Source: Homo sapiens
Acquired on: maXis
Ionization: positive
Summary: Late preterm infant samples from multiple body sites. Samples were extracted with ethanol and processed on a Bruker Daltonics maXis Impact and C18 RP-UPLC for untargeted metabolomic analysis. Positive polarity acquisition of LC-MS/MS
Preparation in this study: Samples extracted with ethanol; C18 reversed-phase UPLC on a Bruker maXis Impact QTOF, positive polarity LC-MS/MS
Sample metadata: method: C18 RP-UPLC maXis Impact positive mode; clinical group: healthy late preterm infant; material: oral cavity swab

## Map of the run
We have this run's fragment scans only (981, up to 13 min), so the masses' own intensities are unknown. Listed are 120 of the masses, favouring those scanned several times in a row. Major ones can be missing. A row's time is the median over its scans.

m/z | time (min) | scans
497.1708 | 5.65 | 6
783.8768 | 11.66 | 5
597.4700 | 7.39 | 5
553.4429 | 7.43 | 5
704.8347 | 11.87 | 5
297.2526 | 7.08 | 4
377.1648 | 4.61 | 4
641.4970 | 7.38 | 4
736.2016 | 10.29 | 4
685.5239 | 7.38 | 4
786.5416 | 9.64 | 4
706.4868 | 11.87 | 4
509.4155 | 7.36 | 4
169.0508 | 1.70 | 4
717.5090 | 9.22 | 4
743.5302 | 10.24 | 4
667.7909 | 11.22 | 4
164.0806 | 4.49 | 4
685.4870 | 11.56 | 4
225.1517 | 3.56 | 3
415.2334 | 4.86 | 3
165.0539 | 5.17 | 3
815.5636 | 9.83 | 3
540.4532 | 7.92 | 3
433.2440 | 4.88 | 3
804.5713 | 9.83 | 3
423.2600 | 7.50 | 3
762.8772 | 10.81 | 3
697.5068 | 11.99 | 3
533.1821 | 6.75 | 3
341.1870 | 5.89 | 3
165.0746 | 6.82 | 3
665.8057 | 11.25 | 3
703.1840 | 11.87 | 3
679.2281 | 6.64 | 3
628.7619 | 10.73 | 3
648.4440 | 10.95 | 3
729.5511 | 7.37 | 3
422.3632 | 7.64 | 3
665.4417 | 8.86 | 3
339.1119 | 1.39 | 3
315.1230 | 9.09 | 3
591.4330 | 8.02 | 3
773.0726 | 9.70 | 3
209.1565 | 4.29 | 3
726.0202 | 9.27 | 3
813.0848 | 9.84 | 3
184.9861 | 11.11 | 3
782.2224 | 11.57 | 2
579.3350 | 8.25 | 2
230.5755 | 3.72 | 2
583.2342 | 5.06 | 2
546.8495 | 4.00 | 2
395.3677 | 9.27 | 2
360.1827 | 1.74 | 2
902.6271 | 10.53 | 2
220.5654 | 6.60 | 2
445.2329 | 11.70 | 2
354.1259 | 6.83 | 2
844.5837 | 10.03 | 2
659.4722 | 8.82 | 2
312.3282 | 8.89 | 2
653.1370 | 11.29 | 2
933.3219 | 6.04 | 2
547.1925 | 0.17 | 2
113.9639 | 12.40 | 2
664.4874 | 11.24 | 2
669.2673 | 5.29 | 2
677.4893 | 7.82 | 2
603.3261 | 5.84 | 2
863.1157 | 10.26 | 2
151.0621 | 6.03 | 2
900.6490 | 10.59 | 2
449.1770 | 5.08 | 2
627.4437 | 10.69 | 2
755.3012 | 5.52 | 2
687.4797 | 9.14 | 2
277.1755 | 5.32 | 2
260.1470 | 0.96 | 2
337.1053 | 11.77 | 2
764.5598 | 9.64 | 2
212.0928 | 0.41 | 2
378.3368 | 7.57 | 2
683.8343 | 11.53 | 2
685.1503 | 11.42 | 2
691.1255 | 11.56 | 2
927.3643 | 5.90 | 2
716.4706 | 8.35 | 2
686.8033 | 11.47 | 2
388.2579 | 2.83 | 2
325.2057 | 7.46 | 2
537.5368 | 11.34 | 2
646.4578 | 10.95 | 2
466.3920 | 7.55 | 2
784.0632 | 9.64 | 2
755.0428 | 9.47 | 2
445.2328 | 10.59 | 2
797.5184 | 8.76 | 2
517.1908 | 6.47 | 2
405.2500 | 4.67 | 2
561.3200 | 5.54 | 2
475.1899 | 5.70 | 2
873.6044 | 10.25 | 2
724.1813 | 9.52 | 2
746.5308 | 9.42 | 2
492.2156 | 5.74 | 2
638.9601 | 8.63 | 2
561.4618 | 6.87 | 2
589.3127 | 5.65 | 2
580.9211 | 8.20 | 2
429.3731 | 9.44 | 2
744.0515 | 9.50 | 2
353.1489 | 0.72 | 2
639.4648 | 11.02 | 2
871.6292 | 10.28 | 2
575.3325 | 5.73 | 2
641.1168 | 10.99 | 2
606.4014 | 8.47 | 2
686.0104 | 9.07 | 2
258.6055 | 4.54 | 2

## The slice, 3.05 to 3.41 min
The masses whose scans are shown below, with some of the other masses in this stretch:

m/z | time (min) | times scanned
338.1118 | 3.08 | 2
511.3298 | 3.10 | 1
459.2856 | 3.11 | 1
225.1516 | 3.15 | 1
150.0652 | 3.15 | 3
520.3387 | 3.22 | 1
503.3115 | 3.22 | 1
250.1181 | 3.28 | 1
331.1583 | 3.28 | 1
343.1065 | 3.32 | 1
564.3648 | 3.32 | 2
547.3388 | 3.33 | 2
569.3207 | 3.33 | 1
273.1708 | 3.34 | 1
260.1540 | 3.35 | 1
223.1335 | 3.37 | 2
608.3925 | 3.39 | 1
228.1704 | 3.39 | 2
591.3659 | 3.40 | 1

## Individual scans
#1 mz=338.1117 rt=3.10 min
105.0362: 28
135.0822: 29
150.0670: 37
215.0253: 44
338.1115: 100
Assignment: Ion formula probably C18H18NaO5+. The selected precursor is its M+1 isotope peak.

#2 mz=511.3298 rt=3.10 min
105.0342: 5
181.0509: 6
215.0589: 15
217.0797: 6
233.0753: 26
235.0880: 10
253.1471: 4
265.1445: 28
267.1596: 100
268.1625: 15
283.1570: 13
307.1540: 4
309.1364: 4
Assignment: Ion formula probably C26H48NaO8+. A better scan would help confirm this.
Fragment ions: m/z 105.0342 C7H5O+ | m/z 181.0509 C9H9O4+ | m/z 283.1570 C15H23O5+ | m/z 307.1540 C15H24NaO5+

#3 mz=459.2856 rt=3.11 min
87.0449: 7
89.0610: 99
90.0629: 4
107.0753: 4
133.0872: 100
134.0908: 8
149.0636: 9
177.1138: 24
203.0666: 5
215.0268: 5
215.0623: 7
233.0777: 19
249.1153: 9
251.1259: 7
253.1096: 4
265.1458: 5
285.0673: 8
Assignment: [M+H]+ of C20H42O11, probably decaethylene glycol, OCCOCCOCCOCCOCCOCCOCCOCCOCCOCCO. Class: Organooxygen compounds.
Fragment ions: m/z 87.0449 C4H7O2+ | m/z 89.0610 C4H9O2+ (piece *CCOCCO) | m/z 133.0872 C6H13O3+ (piece *CCOCCOCCO) | m/z 177.1138 C8H17O4+ (piece *CCOCCOCCOCCO) | m/z 249.1153 C14H17O4+ | m/z 251.1259 C14H19O4+
Candidates for C20H42O11 [M+H]+, with the chance of each: 0.88 decaethylene glycol, OCCOCCOCCOCCOCCOCCOCCOCCOCCOCCO | 0.12 not listed

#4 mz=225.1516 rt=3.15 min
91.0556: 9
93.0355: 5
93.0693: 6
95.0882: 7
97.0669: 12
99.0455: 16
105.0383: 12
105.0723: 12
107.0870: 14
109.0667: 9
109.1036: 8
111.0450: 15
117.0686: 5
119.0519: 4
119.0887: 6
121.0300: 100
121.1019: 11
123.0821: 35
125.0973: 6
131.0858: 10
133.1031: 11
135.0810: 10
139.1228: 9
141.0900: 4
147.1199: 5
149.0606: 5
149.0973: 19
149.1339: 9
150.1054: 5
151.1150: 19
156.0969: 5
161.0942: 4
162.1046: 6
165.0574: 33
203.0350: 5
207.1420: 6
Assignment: Likely formula C13H20O3 ([M+H]+, ion C13H21O3+). A better scan would help confirm this.
Fragment ions: m/z 91.0556 C7H7+ loss of C6H14O3 | m/z 93.0355 C6H5O+ loss of C7H16O2 | m/z 93.0693 C7H9+ loss of C6H12O3 | m/z 99.0455 C5H7O2+ loss of C8H14O | m/z 107.0870 C8H11+ loss of C5H10O3 | m/z 109.0667 C7H9O+ loss of C6H12O2 | m/z 111.0450 C6H7O2+ loss of C7H14O | m/z 117.0686 C9H9+ | m/z 121.0300 C7H5O2+ | m/z 121.1019 C9H13+ loss of C4H8O3 | m/z 123.0821 C8H11O+ loss of C5H10O2 | m/z 125.0973 C8H13O+ loss of C5H8O2 | m/z 131.0858 C10H11+ | m/z 133.1031 C10H13+ loss of C3H8O3 | m/z 135.0810 C9H11O+ loss of C4H10O2 | m/z 141.0900 C8H13O2+ loss of C5H8O | m/z 149.0973 C10H13O+ loss of C3H8O2 | m/z 149.1339 C11H17+ loss of C2H4O3

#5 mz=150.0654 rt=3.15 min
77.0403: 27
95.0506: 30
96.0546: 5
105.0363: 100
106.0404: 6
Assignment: Ion formula probably C7H8N3O+. A better scan would help confirm this. Much of the strong signal is not assigned to this ion.

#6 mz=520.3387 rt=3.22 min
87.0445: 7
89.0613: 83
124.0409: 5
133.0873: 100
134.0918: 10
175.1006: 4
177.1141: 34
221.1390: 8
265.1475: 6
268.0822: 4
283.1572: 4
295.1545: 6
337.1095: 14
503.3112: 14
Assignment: [M+NH4]+ of C22H46O12, probably undecaethylene glycol, OCCOCCOCCOCCOCCOCCOCCOCCOCCOCCOCCO.
Fragment ions: m/z 87.0445 C4H7O2+ | m/z 89.0613 C4H9O2+ (piece *CCOCCO) | m/z 133.0873 C6H13O3+ (piece *CCOCCOCCO) | m/z 177.1141 C8H17O4+ (piece *CCOCCOCCOCCO) | m/z 221.1390 C10H21O5+ (piece *CCOCCOCCOCCOCCO) | m/z 503.3112 C22H47O12+ loss of NH3
Candidates for C22H46O12 [M+NH4]+, with the chance of each: 0.82 undecaethylene glycol, OCCOCCOCCOCCOCCOCCOCCOCCOCCOCCOCCO | 0.18 not listed

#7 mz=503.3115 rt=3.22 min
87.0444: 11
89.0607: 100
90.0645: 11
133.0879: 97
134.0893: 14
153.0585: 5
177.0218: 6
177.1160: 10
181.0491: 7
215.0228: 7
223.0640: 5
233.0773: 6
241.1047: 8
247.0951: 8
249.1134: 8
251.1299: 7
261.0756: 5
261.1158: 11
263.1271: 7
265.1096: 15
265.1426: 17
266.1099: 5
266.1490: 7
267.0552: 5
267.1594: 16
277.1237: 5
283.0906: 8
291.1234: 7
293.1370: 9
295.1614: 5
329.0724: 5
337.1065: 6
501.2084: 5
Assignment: Comes out with scan 6, and the two masses fit one molecule, C22H46O12, as [M+NH4]+ there and [M+H]+ here. undecaethylene glycol, OCCOCCOCCOCCOCCOCCOCCOCCOCCOCCOCCO; C22H46O12, [M+H]+. No standard was run.
Fragment ions: m/z 87.0444 C4H7O2+ | m/z 89.0607 C4H9O2+ (piece *CCOCCO) | m/z 133.0879 C6H13O3+ (piece *CCOCCOCCO) | m/z 181.0491 C9H9O4+ | m/z 241.1047 C12H17O5+ | m/z 247.0951 C14H15O4+ | m/z 249.1134 C14H17O4+ | m/z 251.1299 C14H19O4+ | m/z 261.1158 C15H17O4+ | m/z 263.1271 C15H19O4+ | m/z 265.1096 C14H17O5+ | m/z 265.1426 C15H21O4+ | m/z 267.1594 C15H23O4+
Candidates for C22H46O12 [M+H]+, with the chance of each: 0.90 undecaethylene glycol, OCCOCCOCCOCCOCCOCCOCCOCCOCCOCCOCCO | 0.10 not listed

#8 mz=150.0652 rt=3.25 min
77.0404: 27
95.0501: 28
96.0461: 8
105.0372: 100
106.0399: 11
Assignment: Likely formula C7H7N3O ([M+H]+, ion C7H8N3O+). Much of the strong signal is not assigned to this ion.

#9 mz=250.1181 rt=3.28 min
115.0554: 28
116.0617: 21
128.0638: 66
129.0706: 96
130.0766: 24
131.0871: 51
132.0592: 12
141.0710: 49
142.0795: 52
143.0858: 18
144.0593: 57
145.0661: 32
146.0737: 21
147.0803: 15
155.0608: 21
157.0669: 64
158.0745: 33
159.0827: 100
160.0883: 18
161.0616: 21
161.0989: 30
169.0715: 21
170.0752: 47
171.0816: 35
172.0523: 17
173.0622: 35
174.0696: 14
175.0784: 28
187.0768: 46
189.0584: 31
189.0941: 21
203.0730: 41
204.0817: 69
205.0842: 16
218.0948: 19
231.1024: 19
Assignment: Ion formula probably C14H17O4+. The selected precursor is its M+1 isotope peak.

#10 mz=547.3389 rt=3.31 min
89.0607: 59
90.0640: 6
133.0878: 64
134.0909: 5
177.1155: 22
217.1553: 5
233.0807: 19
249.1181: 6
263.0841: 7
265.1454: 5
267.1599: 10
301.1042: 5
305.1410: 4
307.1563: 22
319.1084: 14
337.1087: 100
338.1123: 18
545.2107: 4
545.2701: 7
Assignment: Ion formula probably C24H51O13+. A better scan would help confirm this. Much of the strong signal is not assigned to this ion.

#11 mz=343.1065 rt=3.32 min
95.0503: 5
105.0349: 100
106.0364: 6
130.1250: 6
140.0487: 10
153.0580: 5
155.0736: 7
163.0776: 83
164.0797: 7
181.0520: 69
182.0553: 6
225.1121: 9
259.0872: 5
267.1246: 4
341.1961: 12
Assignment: Tentatively COc1cc(C(=O)OCC2OC(O)C(O)C(O)C2O)cc(OC)c1O or a related isomer (C15H20O10, [M+H-H2O]+).
Fragment ions: m/z 95.0503 C6H7O+ | m/z 105.0349 C7H5O+ | m/z 163.0776 C10H11O2+ loss of C5H8O7 | m/z 181.0520 C9H9O4+ loss of C6H10O5 | m/z 225.1121 C12H17O4+ loss of C3H2O5
Candidates for C15H20O10 [M+H-H2O]+, with the chance of each: 0.30 COc1cc(C(=O)OCC2OC(O)C(O)C(O)C2O)cc(OC)c1O | 0.08 Benzoic acid + 1O, 2MeO, O-Hex, COc1cc(C(=O)OC2OC(CO)C(O)C(O)C2O)cc(OC)c1O | 0.05 COc1cc(C(=O)OC2C(O)OC(CO)C(O)C2O)cc(OC)c1O | 0.04 COc1cc(C(=O)OC2C(O)C(O)OC(CO)C2O)cc(OC)c1O (in silico) | 0.53 not listed

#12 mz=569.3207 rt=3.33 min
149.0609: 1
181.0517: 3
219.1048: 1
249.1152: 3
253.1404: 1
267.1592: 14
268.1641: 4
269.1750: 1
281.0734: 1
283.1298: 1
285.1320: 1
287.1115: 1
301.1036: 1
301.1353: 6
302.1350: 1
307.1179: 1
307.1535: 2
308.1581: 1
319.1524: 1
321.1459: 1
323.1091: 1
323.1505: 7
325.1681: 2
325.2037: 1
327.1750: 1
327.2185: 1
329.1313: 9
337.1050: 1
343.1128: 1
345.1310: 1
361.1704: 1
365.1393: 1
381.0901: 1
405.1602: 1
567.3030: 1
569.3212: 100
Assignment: Ion formula probably C24H50NaO13+. This ion alone may not settle the call.

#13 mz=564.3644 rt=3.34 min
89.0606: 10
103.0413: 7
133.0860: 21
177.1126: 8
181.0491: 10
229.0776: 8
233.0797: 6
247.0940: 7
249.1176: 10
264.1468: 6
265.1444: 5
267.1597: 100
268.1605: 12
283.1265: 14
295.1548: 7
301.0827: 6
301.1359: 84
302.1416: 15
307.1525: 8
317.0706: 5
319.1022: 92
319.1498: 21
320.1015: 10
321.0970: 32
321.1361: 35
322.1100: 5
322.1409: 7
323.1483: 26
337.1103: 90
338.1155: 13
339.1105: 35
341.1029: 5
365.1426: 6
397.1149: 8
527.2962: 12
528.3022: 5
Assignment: Ion formula probably C24H54NO13+.

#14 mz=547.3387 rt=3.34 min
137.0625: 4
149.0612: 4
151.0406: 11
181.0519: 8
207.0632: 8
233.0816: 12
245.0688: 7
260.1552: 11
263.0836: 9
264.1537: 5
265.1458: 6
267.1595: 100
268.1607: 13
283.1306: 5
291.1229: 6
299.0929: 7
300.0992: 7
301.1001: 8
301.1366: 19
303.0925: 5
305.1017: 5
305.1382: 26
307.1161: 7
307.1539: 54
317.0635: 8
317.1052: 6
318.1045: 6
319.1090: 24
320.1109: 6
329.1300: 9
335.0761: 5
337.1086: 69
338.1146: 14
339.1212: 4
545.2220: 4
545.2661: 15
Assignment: Ion formula probably C24H51O13+. A better scan would help confirm this. Much of the strong signal is not assigned to this ion.

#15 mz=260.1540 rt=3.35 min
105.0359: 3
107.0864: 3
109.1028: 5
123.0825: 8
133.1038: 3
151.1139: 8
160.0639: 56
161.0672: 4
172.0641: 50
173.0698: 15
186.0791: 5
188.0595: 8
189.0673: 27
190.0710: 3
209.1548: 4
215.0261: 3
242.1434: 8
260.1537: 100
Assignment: Tentatively 1,N6-Hydroxy-epoxyoctenal-adenine, CCCCCC(O)c1cnc2c3[nH]cnc3ncn12 (C13H17N5O, [M+H]+). Class: Imidazopyrimidines.
Fragment ions: m/z 107.0864 C8H11+ loss of C5H7N5O | m/z 109.1028 C8H13+ loss of C5H5N5O | m/z 123.0825 C8H11O+ loss of C5H7N5 | m/z 151.1139 C10H15O+ loss of C3H3N5 | m/z 260.1537 C13H18N5O+ (precursor)
Candidates for C13H17N5O [M+H]+, with the chance of each: 0.70 1,N6-Hydroxy-epoxyoctenal-adenine, CCCCCC(O)c1cnc2c3[nH]cnc3ncn12 | 0.30 not listed

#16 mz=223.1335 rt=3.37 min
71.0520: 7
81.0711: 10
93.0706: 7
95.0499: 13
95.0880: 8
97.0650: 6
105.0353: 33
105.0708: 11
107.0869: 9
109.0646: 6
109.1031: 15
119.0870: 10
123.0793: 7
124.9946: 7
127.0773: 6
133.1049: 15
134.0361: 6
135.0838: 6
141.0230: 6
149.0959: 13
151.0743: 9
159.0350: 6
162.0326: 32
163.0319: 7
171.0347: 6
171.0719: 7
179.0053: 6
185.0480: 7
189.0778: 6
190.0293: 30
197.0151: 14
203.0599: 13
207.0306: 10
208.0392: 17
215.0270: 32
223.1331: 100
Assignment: Ion formula probably C13H19O3+. A better scan would help confirm this.

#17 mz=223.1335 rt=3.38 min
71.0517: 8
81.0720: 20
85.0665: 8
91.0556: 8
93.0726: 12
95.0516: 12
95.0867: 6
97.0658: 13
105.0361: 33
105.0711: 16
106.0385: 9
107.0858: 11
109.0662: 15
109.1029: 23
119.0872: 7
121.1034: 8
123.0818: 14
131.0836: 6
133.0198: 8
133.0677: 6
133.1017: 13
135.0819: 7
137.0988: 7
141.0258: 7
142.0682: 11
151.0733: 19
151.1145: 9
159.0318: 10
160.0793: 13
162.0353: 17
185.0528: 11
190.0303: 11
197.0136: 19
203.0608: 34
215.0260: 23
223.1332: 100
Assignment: Ion formula probably C13H19O3+. A better scan would help confirm this. Much of the strong signal is not assigned to this ion.

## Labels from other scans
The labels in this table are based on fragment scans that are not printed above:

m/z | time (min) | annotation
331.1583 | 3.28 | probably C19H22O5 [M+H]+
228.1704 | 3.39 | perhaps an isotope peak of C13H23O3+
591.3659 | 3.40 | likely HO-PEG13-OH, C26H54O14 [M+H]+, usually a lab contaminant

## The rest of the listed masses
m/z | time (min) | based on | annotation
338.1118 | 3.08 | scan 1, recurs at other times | perhaps an isotope peak of C18H18NaO5+ (perhaps background, or a peak's tail)
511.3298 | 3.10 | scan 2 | tentatively C26H48NaO8+
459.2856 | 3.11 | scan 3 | likely decaethylene glycol, C20H42O11 [M+H]+, usually a lab contaminant
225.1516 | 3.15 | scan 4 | probably C13H20O3 [M+H]+
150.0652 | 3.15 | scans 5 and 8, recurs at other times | probably C7H7N3O [M+H]+ (the spectrum may be mixed) (perhaps background, or a peak's tail)
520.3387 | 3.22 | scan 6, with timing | probably [M+NH4]+ of the molecule that gives 503.3115 (undecaethylene glycol), usually a lab contaminant
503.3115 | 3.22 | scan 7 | undecaethylene glycol, C22H46O12 [M+H]+, usually a lab contaminant
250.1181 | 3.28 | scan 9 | perhaps an isotope peak of C14H17O4+
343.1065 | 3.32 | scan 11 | tentatively COc1cc(C(=O)OCC2OC(O)C(O)C(O)C2O)cc(OC)c1O or an isomer, C15H20O10 [M+H-H2O]+
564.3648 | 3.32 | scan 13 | tentatively C24H54NO13+
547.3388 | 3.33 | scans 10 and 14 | tentatively C24H51O13+ (the spectrum may be mixed), in a PEG-type series, so probably a contaminant
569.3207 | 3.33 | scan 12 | tentatively C24H50NaO13+
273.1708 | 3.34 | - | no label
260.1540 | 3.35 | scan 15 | tentatively 1,N6-Hydroxy-epoxyoctenal-adenine, C13H17N5O [M+H]+
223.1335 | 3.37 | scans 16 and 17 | tentatively C13H19O3+
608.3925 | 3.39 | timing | probably [M+NH4]+ of the molecule that gives 591.3659 (likely HO-PEG13-OH), usually a lab contaminant

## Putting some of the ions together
- At 3.22 min, 2 masses probably come from one molecule, undecaethylene glycol (C22H46O12), usually a lab contaminant: 503.3115 [M+H]+ and 520.3387 [M+NH4]+.
- At 3.40 min, 2 masses probably come from one molecule, likely HO-PEG13-OH (C26H54O14), usually a lab contaminant: 591.3659 [M+H]+ and 608.3925 [M+NH4]+.